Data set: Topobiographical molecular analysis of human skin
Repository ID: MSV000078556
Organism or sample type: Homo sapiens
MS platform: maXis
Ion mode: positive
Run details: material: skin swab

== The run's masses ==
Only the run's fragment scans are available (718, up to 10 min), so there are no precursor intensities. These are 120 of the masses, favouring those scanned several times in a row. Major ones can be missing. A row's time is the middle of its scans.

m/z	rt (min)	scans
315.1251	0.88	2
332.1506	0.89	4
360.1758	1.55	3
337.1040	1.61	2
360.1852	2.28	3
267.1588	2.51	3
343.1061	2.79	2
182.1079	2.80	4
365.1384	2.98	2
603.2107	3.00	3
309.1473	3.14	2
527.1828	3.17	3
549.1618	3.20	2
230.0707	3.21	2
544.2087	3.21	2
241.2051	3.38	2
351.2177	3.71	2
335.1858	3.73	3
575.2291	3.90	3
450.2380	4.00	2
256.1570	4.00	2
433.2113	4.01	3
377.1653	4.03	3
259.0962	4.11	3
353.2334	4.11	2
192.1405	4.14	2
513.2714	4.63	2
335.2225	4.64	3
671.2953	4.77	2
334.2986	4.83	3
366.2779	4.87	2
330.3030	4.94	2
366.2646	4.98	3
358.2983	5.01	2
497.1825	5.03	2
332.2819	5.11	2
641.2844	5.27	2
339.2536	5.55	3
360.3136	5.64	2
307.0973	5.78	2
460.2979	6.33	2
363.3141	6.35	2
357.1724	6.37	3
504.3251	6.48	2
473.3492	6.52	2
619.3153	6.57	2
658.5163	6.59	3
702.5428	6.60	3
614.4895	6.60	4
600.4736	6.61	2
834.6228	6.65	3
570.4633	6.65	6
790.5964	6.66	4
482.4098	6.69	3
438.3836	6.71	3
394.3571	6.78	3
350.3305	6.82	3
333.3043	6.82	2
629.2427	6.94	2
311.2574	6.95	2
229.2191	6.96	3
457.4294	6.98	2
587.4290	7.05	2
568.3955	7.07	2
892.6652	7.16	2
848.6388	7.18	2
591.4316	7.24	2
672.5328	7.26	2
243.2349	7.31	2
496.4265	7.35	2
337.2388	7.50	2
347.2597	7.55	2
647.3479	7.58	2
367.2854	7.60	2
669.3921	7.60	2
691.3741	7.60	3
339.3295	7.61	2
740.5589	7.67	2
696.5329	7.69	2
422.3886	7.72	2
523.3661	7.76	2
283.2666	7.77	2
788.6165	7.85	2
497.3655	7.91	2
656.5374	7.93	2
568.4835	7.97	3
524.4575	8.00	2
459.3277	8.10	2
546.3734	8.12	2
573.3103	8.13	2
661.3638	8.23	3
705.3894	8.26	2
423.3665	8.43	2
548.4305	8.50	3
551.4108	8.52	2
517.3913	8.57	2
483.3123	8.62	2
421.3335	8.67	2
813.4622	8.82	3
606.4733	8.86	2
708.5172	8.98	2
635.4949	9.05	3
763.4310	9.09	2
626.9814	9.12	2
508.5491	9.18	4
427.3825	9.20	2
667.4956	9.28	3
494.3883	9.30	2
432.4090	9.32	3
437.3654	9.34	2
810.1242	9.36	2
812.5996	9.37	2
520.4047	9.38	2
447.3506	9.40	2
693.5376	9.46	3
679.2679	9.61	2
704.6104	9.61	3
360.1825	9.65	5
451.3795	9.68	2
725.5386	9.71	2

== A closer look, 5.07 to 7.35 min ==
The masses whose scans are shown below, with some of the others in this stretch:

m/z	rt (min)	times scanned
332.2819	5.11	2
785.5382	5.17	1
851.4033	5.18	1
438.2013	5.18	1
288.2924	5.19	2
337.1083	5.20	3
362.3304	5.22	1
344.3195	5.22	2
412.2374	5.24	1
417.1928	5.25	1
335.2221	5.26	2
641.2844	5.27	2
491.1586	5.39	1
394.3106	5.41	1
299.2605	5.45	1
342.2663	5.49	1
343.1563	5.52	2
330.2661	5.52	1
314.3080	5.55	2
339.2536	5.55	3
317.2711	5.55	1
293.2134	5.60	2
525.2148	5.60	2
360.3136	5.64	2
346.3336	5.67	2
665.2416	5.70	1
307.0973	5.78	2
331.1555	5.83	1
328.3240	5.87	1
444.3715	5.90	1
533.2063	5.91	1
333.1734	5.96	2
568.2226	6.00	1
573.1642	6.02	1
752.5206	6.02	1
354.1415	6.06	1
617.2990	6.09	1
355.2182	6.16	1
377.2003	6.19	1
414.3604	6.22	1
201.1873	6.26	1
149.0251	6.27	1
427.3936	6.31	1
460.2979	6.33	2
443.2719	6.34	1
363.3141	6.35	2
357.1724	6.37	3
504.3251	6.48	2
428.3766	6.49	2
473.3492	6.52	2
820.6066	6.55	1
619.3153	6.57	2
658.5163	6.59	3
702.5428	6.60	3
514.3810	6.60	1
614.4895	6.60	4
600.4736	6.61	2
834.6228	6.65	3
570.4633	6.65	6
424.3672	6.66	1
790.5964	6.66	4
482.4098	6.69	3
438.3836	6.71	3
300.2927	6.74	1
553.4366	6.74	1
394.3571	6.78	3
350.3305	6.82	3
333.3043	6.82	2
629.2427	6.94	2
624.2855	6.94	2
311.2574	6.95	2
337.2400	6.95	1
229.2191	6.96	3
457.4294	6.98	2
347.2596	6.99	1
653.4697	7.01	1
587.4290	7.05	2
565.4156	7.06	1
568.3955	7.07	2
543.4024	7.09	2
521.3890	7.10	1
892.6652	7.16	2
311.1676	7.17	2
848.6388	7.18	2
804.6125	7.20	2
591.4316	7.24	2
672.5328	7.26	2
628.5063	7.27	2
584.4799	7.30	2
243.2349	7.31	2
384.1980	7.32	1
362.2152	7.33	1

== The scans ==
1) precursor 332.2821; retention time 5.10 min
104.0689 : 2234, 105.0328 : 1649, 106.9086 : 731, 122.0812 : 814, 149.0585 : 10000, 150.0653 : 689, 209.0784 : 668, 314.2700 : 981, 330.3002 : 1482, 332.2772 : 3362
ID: Best ion formula, uncertain: C18H38NO4+. A better scan would help confirm this.

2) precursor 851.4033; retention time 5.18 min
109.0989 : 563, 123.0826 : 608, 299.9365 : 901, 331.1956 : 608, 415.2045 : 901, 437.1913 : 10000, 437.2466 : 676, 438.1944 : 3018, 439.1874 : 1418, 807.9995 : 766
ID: Best ion formula, uncertain: C48H60NaO12+. A better scan would help confirm this.

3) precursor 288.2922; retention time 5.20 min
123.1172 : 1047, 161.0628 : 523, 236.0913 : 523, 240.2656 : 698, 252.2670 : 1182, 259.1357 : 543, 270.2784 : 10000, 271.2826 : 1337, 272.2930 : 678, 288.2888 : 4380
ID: Best ion formula, uncertain: C17H38NO2+.
Annotated peaks: 123.1172 = C9H15+ | 240.2656 = C16H34N+ (loss of CH4O2) | 252.2670 = C17H34N+ (loss of 2 H2O) | 270.2784 = C17H36NO+ (loss of H2O) | 288.2888 = C17H38NO2+ (precursor)

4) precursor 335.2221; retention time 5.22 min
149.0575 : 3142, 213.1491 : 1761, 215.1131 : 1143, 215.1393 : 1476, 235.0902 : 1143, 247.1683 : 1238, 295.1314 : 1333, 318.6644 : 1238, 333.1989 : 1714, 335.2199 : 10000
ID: Best ion formula, uncertain: C20H31O4+. A better scan would help confirm this.

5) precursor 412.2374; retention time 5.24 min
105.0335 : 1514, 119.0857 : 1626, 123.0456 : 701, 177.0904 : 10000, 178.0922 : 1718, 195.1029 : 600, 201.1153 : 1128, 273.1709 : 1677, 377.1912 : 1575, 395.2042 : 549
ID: C21H34NO7+; most likely C21H30O7 as [M+NH4]+. No structure assigned.
Annotated peaks: 105.0335 = C7H5O+ | 119.0857 = C9H11+ | 177.0904 = C11H13O2+ | 377.1912 = C21H29O6+ (loss of H2O + NH3) | 395.2042 = C21H31O7+ (loss of NH3)

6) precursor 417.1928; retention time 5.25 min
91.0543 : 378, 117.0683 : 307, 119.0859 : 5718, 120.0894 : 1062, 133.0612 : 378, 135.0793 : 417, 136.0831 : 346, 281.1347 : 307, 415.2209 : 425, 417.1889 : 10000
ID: Elutes with scan 5, and together they fit one molecule, C21H30O7, as [M+NH4]+ there and [M+Na]+ here. Going by this scan only: Best ion formula, uncertain: C23H29O7+.
Annotated peaks: 91.0543 = C7H7+ | 117.0683 = C9H9+ | 119.0859 = C9H11+ | 135.0793 = C9H11O+ | 281.1347 = C15H21O5+ | 417.1889 = C23H29O7+ (precursor)

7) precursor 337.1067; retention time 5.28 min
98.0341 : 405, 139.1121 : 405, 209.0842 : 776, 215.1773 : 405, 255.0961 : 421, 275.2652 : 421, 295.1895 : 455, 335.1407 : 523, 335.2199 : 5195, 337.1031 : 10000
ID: Best ion formula, uncertain: C18H18NaO5+. This ion alone may not settle the call.

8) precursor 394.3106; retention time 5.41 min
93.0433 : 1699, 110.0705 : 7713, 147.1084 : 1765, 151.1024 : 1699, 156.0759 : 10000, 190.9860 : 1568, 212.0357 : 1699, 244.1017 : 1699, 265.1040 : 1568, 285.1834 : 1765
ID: [M+H]+ of C22H39N3O3; a weak lead is C16:0 N-Acyl Histidine, CCCCCCCCCCCCCCCC(=O)NC(Cc1cnc[nH]1)C(=O)O or something close to it.

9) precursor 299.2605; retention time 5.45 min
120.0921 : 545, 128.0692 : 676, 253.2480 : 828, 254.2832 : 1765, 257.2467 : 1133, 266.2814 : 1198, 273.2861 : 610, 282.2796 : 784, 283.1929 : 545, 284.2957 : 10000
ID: Best ion formula, uncertain: C18H35O3+. A better scan would help confirm this. Much of the strong signal is not assigned to this ion.

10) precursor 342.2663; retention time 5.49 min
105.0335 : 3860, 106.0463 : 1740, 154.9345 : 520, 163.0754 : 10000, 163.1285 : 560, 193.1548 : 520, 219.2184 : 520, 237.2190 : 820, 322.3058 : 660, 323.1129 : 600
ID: Best ion formula, uncertain: C19H36NO4+. A better scan would help confirm this.
Annotated peaks: 105.0335 = C7H5O+ | 163.0754 = C10H11O2+ | 237.2190 = C16H29O+

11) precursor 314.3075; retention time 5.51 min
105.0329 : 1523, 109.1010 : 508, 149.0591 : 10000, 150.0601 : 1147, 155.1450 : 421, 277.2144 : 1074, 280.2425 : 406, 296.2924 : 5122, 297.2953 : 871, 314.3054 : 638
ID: Ion formula C19H40NO2+; adduct and structure open.

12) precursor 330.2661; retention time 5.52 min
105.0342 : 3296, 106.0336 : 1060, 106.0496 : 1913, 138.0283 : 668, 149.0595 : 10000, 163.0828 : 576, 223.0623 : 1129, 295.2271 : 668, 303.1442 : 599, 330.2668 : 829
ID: Best ion formula, uncertain: C18H36NO4+. A better scan would help confirm this.
Annotated peaks: 105.0342 = C7H5O+ | 106.0496 = C3H8NO3+ | 149.0595 = C9H9O2+ | 295.2271 = C18H31O3+ (loss of H2O + NH3)

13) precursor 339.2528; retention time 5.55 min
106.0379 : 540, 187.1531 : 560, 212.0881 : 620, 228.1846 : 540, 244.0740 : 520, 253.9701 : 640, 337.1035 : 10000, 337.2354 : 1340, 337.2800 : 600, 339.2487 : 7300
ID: Best ion formula, uncertain: C18H36NaO4+. A better scan would help confirm this.

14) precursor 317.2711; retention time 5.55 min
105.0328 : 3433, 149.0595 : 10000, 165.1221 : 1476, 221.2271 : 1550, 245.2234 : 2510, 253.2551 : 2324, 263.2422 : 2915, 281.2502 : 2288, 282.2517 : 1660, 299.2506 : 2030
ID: Best ion formula, uncertain: C18H37O4+. A better scan would help confirm this.

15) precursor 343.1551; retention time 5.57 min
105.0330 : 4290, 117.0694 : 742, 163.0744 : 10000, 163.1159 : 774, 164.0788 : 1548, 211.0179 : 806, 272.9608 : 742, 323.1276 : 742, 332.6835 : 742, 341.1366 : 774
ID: [M+H]+ of C20H22O5; a weak lead is Di(propylene glycol) dibenzoate, CC(COCC(C)OC(=O)c1ccccc1)OC(=O)c1ccccc1 or something close to it. A better scan would help confirm this.
Annotated peaks: 105.0330 = C7H5O+ | 117.0694 = C9H9+ | 163.0744 = C10H11O2+
Candidates for C20H22O5 [M+H]+, with the chance of each: Di(propylene glycol) dibenzoate, CC(COCC(C)OC(=O)c1ccccc1)OC(=O)c1ccccc1 (0.35) | 3-(3-benzoyloxypropoxy)propyl benzoate, O=C(OCCCOCCCOC(=O)c1ccccc1)c1ccccc1 (0.07) | 2-(2-benzoyloxypropoxy)propyl benzoate, CC(COC(=O)c1ccccc1)OCC(C)OC(=O)c1ccccc1 (0.06) | none of these (0.52)

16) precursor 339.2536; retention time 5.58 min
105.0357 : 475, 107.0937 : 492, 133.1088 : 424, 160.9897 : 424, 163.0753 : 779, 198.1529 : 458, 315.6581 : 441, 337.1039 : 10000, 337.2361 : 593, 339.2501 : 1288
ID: Best ion formula, uncertain: C18H36NaO4+. A better scan would help confirm this. Much of the strong signal is not assigned to this ion.

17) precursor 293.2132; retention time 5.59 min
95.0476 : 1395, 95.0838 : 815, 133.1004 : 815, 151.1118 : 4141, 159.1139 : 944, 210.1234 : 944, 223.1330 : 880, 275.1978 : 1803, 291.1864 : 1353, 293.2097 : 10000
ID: Best ion formula, uncertain: C18H29O3+.
Annotated peaks: 95.0476 = C6H7O+ | 95.0838 = C7H11+ | 133.1004 = C10H13+ | 151.1118 = C10H15O+ | 223.1330 = C13H19O3+ (loss of C5H10) | 275.1978 = C18H27O2+ (loss of H2O) | 293.2097 = C18H29O3+ (precursor)
Candidates for C18H28O3 [M+H]+, with the chance of each: Mueggelone, CCC=CCC1OC1C=CC1CCCCCCCC(=O)O1 (0.10) | none of these (0.90)

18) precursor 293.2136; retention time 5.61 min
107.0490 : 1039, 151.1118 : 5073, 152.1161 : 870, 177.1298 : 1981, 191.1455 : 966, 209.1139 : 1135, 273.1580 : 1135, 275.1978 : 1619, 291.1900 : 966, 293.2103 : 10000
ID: Best ion formula, uncertain: C18H29O3+.
Annotated peaks: 107.0490 = C7H7O+ | 151.1118 = C10H15O+ | 209.1139 = C12H17O3+ (loss of C6H12) | 275.1978 = C18H27O2+ (loss of H2O) | 293.2103 = C18H29O3+ (precursor)

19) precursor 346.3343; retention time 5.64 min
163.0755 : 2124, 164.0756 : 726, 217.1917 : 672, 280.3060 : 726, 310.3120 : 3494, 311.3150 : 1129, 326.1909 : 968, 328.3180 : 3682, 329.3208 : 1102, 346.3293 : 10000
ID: Best ion formula, uncertain: C20H44NO3+. A better scan would help confirm this.

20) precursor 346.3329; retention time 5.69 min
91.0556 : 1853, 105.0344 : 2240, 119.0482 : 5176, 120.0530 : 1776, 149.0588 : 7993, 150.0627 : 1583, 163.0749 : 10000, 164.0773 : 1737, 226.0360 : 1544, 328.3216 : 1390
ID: Best ion formula, uncertain: C20H44NO3+. A better scan would help confirm this.

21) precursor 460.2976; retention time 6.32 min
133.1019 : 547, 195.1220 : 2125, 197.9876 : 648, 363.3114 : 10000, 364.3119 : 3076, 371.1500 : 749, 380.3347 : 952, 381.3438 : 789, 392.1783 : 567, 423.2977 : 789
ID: C20H46NO8S+; most likely C20H42O8S as [M+NH4]+. No structure assigned. A better scan would help confirm this.
Annotated peaks: 133.1019 = C10H13+ | 195.1220 = C8H19O5+ | 363.3114 = C20H43O5+ (loss of H3NO3S)
Candidates for C20H42O8S [M+NH4]+, with the chance of each: CCCCCCCCCCCCOCCOCCOCCOCCOS(=O)(=O)O (0.45) | none of these (0.55)

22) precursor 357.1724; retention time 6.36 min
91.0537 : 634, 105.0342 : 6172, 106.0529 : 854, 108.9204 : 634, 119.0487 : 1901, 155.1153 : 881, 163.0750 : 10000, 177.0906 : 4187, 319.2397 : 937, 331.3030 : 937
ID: C21H25O5+; most likely C21H24O5 as [M+H]+. No structure assigned.
Annotated peaks: 91.0537 = C7H7+ | 105.0342 = C7H5O+ | 119.0487 = C8H7O+ | 163.0750 = C10H11O2+ | 177.0906 = C11H13O2+

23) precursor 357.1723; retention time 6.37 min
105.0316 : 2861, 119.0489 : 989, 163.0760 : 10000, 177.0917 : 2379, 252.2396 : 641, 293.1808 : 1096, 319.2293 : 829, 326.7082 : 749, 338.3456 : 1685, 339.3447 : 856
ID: Best ion formula, uncertain: C21H25O5+. A better scan would help confirm this.
Annotated peaks: 105.0316 = C7H5O+ | 119.0489 = C8H7O+ | 163.0760 = C10H11O2+ | 177.0917 = C11H13O2+

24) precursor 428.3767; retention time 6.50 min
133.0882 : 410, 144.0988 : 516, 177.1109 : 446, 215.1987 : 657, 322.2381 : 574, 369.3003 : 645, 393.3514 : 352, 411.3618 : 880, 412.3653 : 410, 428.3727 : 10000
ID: Best ion formula, uncertain: C25H50NO4+. A better scan would help confirm this.

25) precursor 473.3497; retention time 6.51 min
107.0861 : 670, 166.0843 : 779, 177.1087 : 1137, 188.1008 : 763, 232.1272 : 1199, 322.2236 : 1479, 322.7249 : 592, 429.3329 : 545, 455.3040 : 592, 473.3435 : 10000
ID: Best ion formula, uncertain: C26H49O7+. A better scan would help confirm this.

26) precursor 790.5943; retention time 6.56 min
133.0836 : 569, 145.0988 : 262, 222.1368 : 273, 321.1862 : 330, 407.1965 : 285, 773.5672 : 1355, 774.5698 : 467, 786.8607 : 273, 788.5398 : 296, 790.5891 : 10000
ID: Best ion formula, uncertain: C39H84NO14+. A better scan would help confirm this.

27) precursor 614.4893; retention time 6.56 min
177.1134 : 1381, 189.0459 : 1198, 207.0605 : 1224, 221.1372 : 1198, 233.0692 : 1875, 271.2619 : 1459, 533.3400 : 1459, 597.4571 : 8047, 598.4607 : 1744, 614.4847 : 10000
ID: Ion formula C31H68NO10+; adduct and structure open. A better scan would help confirm this.

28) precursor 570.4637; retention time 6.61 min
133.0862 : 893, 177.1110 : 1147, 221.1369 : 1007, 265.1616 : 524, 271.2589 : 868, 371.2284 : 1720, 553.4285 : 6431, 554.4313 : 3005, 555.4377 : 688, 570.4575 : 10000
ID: Best ion formula, uncertain: C29H64NO9+.
Annotated peaks: 133.0862 = C6H13O3+ | 177.1110 = C8H17O4+ | 221.1369 = C10H21O5+ | 265.1616 = C12H25O6+ | 271.2589 = C17H35O2+ | 371.2284 = C16H35O9+ | 553.4285 = C29H61O9+ (loss of NH3) | 570.4575 = C29H64NO9+ (precursor)
Candidates for C29H60O9 [M+NH4]+, with the chance of each: CCCCCCCCCCCCCOCCOCCOCCOCCOCCOCCOCCOCCO (0.28) | CC(C)CCCCCCCCCCOCCOCCOCCOCCOCCOCCOCCOCCO (0.04) | none of these (0.68)

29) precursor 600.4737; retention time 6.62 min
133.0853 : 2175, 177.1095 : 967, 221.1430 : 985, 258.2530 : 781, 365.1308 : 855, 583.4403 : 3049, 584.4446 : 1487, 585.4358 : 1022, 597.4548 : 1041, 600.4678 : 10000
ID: Best ion formula, uncertain: C30H66NO10+. A better scan would help confirm this.

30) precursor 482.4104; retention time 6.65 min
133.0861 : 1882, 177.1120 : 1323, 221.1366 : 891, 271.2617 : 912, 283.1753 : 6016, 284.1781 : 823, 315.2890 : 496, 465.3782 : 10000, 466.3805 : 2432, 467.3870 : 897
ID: C25H56NO7+; most likely C25H52O7 as [M+NH4]+. No structure assigned.
Annotated peaks: 283.1753 = C12H27O7+ | 465.3782 = C25H53O7+ (loss of NH3)
Candidates for C25H52O7 [M+NH4]+, with the chance of each: CCCCCCCCCCCCCOCCOCCOCCOCCOCCOCCO (0.33) | CC(C)CCCCCCCCCCOCCOCCOCCOCCOCCOCCO (0.15) | none of these (0.52)

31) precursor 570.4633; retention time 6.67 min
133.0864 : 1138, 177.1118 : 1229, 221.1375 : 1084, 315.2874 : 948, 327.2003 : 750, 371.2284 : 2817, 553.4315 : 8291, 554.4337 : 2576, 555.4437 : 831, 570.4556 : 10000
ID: C29H64NO9+; most likely C29H60O9 as [M+NH4]+. No structure assigned.
Annotated peaks: 133.0864 = C6H13O3+ | 177.1118 = C8H17O4+ | 221.1375 = C10H21O5+ | 327.2003 = C14H31O8+ | 371.2284 = C16H35O9+ | 553.4315 = C29H61O9+ (loss of NH3) | 570.4556 = C29H64NO9+ (precursor)
Candidates for C29H60O9 [M+NH4]+, with the chance of each: CCCCCCCCCCCCCOCCOCCOCCOCCOCCOCCOCCOCCO (0.24) | none of these (0.76)

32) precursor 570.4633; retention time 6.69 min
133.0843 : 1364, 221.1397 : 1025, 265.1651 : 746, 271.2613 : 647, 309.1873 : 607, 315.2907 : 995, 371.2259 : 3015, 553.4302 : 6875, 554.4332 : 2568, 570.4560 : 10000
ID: Best ion formula, uncertain: C29H64NO9+.
Annotated peaks: 133.0843 = C6H13O3+ | 265.1651 = C12H25O6+ | 271.2613 = C17H35O2+ | 309.1873 = C14H29O7+ | 371.2259 = C16H35O9+ | 553.4302 = C29H61O9+ (loss of NH3) | 570.4560 = C29H64NO9+ (precursor)
Candidates for C29H60O9 [M+NH4]+, with the chance of each: CCCCCCCCCCCCCOCCOCCOCCOCCOCCOCCOCCOCCO (0.28) | CC(C)CCCCCCCCCCOCCOCCOCCOCCOCCOCCOCCOCCO (0.04) | none of these (0.68)

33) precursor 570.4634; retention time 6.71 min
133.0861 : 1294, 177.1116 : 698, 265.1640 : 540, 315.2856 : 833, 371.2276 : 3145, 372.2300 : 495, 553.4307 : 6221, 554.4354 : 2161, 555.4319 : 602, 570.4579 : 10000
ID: C29H64NO9+; most likely C29H60O9 as [M+NH4]+. No structure assigned.
Annotated peaks: 133.0861 = C6H13O3+ | 177.1116 = C8H17O4+ | 265.1640 = C12H25O6+ | 371.2276 = C16H35O9+ | 553.4307 = C29H61O9+ (loss of NH3) | 570.4579 = C29H64NO9+ (precursor)
Candidates for C29H60O9 [M+NH4]+, with the chance of each: CCCCCCCCCCCCCOCCOCCOCCOCCOCCOCCOCCOCCO (0.24) | none of these (0.76)

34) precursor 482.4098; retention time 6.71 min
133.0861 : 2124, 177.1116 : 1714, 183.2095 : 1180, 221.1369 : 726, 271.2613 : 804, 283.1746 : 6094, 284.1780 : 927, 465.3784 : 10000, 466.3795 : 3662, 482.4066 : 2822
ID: C25H56NO7+; most likely C25H52O7 as [M+NH4]+. No structure assigned.
Annotated peaks: 183.2095 = C13H27+ | 283.1746 = C12H27O7+ | 465.3784 = C25H53O7+ (loss of NH3) | 482.4066 = C25H56NO7+ (precursor)
Candidates for C25H52O7 [M+NH4]+, with the chance of each: CCCCCCCCCCCCCOCCOCCOCCOCCOCCOCCO (0.33) | CC(C)CCCCCCCCCCOCCOCCOCCOCCOCCOCCO (0.15) | none of these (0.52)

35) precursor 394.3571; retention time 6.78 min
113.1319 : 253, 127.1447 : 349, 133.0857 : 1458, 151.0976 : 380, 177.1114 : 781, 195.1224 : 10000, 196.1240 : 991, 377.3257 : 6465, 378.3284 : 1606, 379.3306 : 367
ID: C21H48NO5+; most likely C21H44O5 as [M+NH4]+. No structure assigned.
Annotated peaks: 195.1224 = C8H19O5+ | 377.3257 = C21H45O5+ (loss of NH3)
Candidates for C21H44O5 [M+NH4]+, with the chance of each: 2-[2-[2-(2-tridecoxyethoxy)ethoxy]ethoxy]ethanol, CCCCCCCCCCCCCOCCOCCOCCOCCO (0.10) | none of these (0.90)

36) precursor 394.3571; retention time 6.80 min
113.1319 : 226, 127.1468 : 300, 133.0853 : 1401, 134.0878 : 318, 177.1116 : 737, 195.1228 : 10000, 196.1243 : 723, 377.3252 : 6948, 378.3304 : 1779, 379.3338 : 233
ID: C21H48NO5+; most likely C21H44O5 as [M+NH4]+. No structure assigned.
Annotated peaks: 195.1228 = C8H19O5+ | 377.3252 = C21H45O5+ (loss of NH3)
Candidates for C21H44O5 [M+NH4]+, with the chance of each: 2-[2-[2-(2-tridecoxyethoxy)ethoxy]ethoxy]ethanol, CCCCCCCCCCCCCOCCOCCOCCOCCO (0.10) | none of these (0.90)

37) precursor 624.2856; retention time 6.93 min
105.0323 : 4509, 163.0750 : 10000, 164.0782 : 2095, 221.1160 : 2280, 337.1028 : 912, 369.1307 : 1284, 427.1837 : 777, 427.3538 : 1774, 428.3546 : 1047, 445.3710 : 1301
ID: Best ion formula, uncertain: C34H42NO10+. A better scan would help confirm this.
Annotated peaks: 105.0323 = C7H5O+ | 163.0750 = C10H11O2+ | 221.1160 = C13H17O3+ | 369.1307 = C21H21O6+ | 427.1837 = C28H27O4+

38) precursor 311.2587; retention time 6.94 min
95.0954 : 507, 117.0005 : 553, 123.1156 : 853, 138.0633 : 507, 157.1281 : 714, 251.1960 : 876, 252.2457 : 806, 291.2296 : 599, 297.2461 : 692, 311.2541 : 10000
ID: Best ion formula, uncertain: C19H35O3+. A better scan would help confirm this.

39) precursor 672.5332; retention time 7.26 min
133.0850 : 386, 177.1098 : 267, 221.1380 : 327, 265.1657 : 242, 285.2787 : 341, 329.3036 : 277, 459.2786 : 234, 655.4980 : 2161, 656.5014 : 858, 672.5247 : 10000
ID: [M+NH4]+ of C34H70O11; a weak lead is CCCCCCCCCCCCCCOCCOCCOCCOCCOCCOCCOCCOCCOCCOCCO or something close to it. Likely class: Organooxygen compounds.
Annotated peaks: 133.0850 = C6H13O3+ | 177.1098 = C8H17O4+ | 221.1380 = C10H21O5+ | 285.2787 = C18H37O2+ | 329.3036 = C20H41O3+ | 459.2786 = C20H43O11+ | 655.4980 = C34H71O11+ (loss of NH3) | 672.5247 = C34H74NO11+ (precursor)

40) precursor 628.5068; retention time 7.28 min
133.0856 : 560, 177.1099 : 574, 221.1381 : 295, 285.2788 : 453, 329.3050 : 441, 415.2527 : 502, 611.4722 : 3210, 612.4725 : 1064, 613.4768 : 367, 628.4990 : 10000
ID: [M+NH4]+ of C32H66O10; a weak lead is CCCCCCCCCCCCCCOCCOCCOCCOCCOCCOCCOCCOCCOCCO or something close to it.
Annotated peaks: 133.0856 = C6H13O3+ | 177.1099 = C8H17O4+ | 221.1381 = C10H21O5+ | 285.2788 = C18H37O2+ | 329.3050 = C20H41O3+ | 415.2527 = C18H39O10+ | 611.4722 = C32H67O10+ (loss of NH3) | 628.4990 = C32H70NO10+ (precursor)

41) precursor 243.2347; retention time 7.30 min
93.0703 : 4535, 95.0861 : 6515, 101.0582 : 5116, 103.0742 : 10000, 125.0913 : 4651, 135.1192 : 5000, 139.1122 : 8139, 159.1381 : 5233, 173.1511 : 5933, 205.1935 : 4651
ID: Best ion formula, uncertain: C15H31O2+.

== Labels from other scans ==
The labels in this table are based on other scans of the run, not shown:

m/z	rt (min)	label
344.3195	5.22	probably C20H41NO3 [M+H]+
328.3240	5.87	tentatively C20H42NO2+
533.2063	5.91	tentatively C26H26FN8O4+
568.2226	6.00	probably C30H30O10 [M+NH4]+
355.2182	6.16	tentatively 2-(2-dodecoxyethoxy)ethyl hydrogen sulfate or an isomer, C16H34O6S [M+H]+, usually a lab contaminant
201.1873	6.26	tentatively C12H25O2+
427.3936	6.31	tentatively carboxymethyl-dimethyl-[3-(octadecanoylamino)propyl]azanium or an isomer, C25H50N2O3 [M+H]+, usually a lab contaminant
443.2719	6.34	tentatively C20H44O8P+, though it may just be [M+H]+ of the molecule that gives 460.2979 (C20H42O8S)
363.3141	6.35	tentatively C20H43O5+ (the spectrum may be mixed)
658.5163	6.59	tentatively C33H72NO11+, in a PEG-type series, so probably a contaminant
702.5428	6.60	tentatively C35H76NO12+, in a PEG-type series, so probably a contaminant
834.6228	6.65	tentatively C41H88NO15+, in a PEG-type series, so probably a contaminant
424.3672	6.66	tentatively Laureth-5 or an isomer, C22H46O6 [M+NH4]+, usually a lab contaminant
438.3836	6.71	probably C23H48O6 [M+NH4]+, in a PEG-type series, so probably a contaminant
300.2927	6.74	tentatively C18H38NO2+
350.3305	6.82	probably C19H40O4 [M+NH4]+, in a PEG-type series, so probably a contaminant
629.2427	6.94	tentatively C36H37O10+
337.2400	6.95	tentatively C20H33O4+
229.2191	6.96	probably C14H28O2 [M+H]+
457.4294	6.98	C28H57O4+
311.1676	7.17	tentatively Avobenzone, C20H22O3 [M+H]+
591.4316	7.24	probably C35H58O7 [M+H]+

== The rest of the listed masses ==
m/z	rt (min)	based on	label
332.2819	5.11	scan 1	tentatively C18H38NO4+
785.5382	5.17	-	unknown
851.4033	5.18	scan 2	tentatively C48H60NaO12+
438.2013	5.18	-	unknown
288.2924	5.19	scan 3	tentatively C17H38NO2+
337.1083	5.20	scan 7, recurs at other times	tentatively C18H18NaO5+ (perhaps background, or a peak's tail)
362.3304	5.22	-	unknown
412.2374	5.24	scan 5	probably C21H30O7 [M+NH4]+
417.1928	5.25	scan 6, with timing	tentatively C23H29O7+, though it may just be [M+Na]+ of the molecule that gives 412.2374 (C21H30O7)
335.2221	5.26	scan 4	tentatively C20H31O4+
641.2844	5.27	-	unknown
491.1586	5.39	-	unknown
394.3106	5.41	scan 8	tentatively C16:0 N-Acyl Histidine or an isomer, C22H39N3O3 [M+H]+
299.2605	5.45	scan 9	tentatively C18H35O3+ (the spectrum may be mixed)
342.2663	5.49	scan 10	tentatively C19H36NO4+
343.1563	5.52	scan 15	tentatively Di(propylene glycol) dibenzoate or an isomer, C20H22O5 [M+H]+, usually a lab contaminant
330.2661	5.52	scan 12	tentatively C18H36NO4+
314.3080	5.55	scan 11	probably C19H40NO2+
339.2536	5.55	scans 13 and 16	tentatively C18H36NaO4+
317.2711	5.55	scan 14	tentatively C18H37O4+
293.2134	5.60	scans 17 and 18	tentatively C18H29O3+
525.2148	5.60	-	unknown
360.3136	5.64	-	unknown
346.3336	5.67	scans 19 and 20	tentatively C20H44NO3+
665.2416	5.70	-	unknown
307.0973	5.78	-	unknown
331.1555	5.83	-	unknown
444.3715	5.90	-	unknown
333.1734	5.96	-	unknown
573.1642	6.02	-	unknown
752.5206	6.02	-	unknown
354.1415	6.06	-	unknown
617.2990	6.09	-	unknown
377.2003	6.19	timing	probably [M+Na]+ of the molecule that gives 355.2182 (tentatively 2-(2-dodecoxyethoxy)ethyl hydrogen sulfate or an isomer), usually a lab contaminant
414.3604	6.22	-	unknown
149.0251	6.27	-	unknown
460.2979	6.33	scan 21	probably C20H42O8S [M+NH4]+
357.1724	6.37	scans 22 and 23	probably C21H24O5 [M+H]+
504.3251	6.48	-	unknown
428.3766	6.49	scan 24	tentatively C25H50NO4+
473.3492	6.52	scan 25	tentatively C26H49O7+
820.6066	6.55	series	probably a PEG-type polymer or detergent, in a series with steps of C2H4O
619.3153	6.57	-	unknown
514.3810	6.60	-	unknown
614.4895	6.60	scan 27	probably C31H68NO10+, in a PEG-type series, so probably a contaminant
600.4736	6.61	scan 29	tentatively C30H66NO10+, in a PEG-type series, so probably a contaminant
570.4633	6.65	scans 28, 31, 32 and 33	probably C29H60O9 [M+NH4]+, in a PEG-type series, so probably a contaminant
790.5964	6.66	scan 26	tentatively C39H84NO14+, in a PEG-type series, so probably a contaminant
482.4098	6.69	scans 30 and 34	probably C25H52O7 [M+NH4]+, in a PEG-type series, so probably a contaminant
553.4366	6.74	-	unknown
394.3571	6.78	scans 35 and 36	probably C21H44O5 [M+NH4]+, in a PEG-type series, so probably a contaminant
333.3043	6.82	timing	probably [M+H]+ of the molecule that gives 350.3305 (C19H40O4), in a PEG-type series, so probably a contaminant
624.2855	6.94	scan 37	tentatively C34H42NO10+
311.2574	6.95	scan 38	tentatively C19H35O3+
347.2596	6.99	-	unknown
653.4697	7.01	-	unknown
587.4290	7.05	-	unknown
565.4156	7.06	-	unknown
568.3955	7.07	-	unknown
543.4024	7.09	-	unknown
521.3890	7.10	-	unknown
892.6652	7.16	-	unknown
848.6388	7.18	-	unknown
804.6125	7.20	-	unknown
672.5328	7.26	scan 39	tentatively CCCCCCCCCCCCCCOCCOCCOCCOCCOCCOCCOCCOCCOCCOCCO or an isomer, C34H70O11 [M+NH4]+, usually a lab contaminant
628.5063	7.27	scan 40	tentatively CCCCCCCCCCCCCCOCCOCCOCCOCCOCCOCCOCCOCCOCCO or an isomer, C32H66O10 [M+NH4]+, usually a lab contaminant
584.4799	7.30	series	probably a PEG-type polymer or detergent, in a series with steps of C2H4O
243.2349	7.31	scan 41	tentatively C15H31O2+
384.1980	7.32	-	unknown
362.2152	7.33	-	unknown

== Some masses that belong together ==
- At 6.16 min, 2 masses probably come from one molecule, tentatively 2-(2-dodecoxyethoxy)ethyl hydrogen sulfate or an isomer (C16H34O6S), usually a lab contaminant: 355.2182 [M+H]+ and 377.2003 [M+Na]+.
- At 6.82 min, 2 masses probably come from one molecule, C19H40O4, in a PEG-type series, so probably a contaminant: 350.3305 [M+NH4]+ and 333.3043 [M+H]+.